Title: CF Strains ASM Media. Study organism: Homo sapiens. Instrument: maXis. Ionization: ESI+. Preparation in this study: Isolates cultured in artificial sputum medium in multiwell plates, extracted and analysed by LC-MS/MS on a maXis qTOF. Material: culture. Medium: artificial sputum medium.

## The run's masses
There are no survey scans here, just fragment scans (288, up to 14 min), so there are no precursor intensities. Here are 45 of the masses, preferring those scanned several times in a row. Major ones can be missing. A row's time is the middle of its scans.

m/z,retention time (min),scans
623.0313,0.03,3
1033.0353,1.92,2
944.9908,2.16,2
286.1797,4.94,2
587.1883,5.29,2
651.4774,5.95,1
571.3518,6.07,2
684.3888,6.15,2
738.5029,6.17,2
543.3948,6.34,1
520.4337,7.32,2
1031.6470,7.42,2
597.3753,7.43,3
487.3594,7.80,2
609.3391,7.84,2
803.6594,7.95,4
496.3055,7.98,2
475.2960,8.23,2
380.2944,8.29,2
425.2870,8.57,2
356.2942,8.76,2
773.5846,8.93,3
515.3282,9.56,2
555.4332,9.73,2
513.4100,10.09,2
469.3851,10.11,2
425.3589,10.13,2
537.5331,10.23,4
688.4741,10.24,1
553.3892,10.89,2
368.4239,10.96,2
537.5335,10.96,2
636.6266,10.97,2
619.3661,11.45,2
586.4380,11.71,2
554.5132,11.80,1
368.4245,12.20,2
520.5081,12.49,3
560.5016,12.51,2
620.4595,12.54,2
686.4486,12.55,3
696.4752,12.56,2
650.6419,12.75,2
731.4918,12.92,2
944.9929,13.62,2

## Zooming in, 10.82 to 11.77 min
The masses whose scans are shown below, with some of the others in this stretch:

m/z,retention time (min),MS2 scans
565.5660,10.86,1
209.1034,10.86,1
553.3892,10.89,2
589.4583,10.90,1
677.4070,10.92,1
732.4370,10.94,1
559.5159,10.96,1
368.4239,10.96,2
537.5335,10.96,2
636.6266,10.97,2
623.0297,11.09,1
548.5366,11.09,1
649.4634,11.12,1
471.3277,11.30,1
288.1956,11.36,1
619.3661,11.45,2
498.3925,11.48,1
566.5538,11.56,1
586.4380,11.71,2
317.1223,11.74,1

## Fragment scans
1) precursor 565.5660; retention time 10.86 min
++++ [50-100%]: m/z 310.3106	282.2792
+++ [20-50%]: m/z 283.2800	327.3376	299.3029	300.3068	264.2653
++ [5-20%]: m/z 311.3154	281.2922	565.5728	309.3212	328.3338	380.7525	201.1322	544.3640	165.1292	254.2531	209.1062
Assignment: Best ion formula, uncertain: C36H73N2O2+.
Candidates for C36H72N2O2 [M+H]+, with the chance of each: N-[2-(hexadecanoylamino)ethyl]octadecanamide, CCCCCCCCCCCCCCCCCC(=O)NCCNC(=O)CCCCCCCCCCCCCCC (0.22) | N-[4-(hexadecanoylamino)butyl]hexadecanamide, CCCCCCCCCCCCCCCC(=O)NCCCCNC(=O)CCCCCCCCCCCCCCC (0.10) | something else (0.68)
Annotated peaks: m/z 565.5728 precursor | m/z 327.3376 C20H43N2O+ | m/z 310.3106 C20H40NO+ | m/z 282.2792 C18H36NO+

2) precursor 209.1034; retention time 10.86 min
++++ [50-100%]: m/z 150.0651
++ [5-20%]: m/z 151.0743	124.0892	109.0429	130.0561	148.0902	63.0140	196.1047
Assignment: Candidate ion formulas, none certain: C9H13N4O2+, score 0.55. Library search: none.

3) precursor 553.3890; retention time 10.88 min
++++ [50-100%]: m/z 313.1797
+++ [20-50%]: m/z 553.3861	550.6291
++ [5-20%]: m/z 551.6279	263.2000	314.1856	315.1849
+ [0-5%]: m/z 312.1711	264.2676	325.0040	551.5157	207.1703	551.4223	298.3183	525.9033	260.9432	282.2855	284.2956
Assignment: [M+Na]+ of C33H54O5; a weak lead is vitamin e succinate, Cc1c(C)c2c(c(C)c1OC(=O)CCC(=O)O)CCC(C)(CCCC(C)CCCC(C)CCCC(C)C)O2 or something close to it.
Annotated peaks: m/z 553.3861 precursor | m/z 207.1703 C12H24NaO+

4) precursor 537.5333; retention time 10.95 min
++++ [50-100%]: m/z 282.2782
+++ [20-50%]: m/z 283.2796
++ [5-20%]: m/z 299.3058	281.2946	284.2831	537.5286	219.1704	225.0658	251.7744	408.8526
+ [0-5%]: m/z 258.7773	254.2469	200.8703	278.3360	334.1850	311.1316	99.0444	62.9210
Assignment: Likely formula C34H68N2O2 ([M+H]+, ion C34H69N2O2+). A better scan would help confirm this.
Candidates for C34H68N2O2 [M+H]+, with the chance of each: N-[2-(hexadecanoylamino)ethyl]hexadecanamide, CCCCCCCCCCCCCCCC(=O)NCCNC(=O)CCCCCCCCCCCCCCC (0.27) | 2-hexyl-N-[2-(2-hexyldecanoylamino)ethyl]decanamide, CCCCCCCCC(CCCCCC)C(=O)NCCNC(=O)C(CCCCCC)CCCCCCCC (0.03) | something else (0.70)
Annotated peaks: m/z 299.3058 C18H39N2O+ | m/z 282.2782 C18H36NO+ | m/z 281.2946 C18H37N2+ | m/z 254.2469 C16H32NO+ | m/z 99.0444 C5H7O2+

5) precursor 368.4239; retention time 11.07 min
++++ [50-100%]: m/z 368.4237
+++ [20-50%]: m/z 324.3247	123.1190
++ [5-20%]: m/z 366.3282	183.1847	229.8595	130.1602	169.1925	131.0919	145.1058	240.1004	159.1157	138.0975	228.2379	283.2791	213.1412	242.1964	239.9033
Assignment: Best ion formula, uncertain: C25H54N+. A better scan would help confirm this. Some main peaks are unassigned, so the spectrum may be mixed.

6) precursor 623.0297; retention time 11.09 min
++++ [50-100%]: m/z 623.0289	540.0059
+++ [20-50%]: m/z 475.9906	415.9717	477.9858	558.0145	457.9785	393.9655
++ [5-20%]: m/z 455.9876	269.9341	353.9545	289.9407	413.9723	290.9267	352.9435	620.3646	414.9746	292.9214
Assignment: No confident formula. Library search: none.

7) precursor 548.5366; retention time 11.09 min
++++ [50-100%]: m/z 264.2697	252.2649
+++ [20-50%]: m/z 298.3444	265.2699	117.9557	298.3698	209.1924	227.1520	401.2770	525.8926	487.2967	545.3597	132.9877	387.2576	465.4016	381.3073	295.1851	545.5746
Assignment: Best ion formula, uncertain: C36H70NO2+. A better scan would help confirm this. Some main peaks are unassigned, so the spectrum may be mixed.

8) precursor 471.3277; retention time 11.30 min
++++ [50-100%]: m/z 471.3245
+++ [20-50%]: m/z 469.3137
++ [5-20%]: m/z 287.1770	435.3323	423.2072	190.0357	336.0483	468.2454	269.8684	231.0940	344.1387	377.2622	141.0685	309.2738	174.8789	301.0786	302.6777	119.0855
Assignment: Precursor loses C6H10O5 to 309.2738. Small ions: 119.0855 C9H11+. No confident formula. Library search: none.

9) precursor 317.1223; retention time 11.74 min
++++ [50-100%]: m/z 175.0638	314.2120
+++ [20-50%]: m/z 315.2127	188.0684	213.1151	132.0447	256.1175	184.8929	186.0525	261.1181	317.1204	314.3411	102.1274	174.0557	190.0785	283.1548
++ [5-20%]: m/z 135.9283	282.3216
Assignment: Small ions: 102.1274 C6H16N+. No confident formula. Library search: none.

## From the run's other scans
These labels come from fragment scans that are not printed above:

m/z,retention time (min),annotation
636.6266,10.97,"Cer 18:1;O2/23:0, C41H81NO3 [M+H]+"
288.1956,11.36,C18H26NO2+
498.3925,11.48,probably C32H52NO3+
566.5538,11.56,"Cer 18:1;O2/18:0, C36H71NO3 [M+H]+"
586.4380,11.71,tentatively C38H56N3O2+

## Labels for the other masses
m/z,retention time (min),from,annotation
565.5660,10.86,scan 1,tentatively C36H73N2O2+
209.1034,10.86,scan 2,no label
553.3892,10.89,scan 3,"tentatively vitamin e succinate or an isomer, C33H54O5 [M+Na]+"
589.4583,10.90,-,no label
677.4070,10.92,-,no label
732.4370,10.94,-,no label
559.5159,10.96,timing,probably [M+Na]+ of the molecule that gives 537.5335 (C34H68N2O2)
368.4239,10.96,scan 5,tentatively C25H54N+ (the spectrum may be mixed)
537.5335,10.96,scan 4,probably C34H68N2O2 [M+H]+
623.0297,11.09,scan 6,no label
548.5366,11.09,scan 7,tentatively C36H70NO2+ (the spectrum may be mixed)
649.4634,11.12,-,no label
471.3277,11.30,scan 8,no label
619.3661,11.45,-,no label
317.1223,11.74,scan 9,no label

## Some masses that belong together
- At 10.96 min, 2 masses probably come from one molecule, C34H68N2O2: 537.5335 [M+H]+ and 559.5159 [M+Na]+.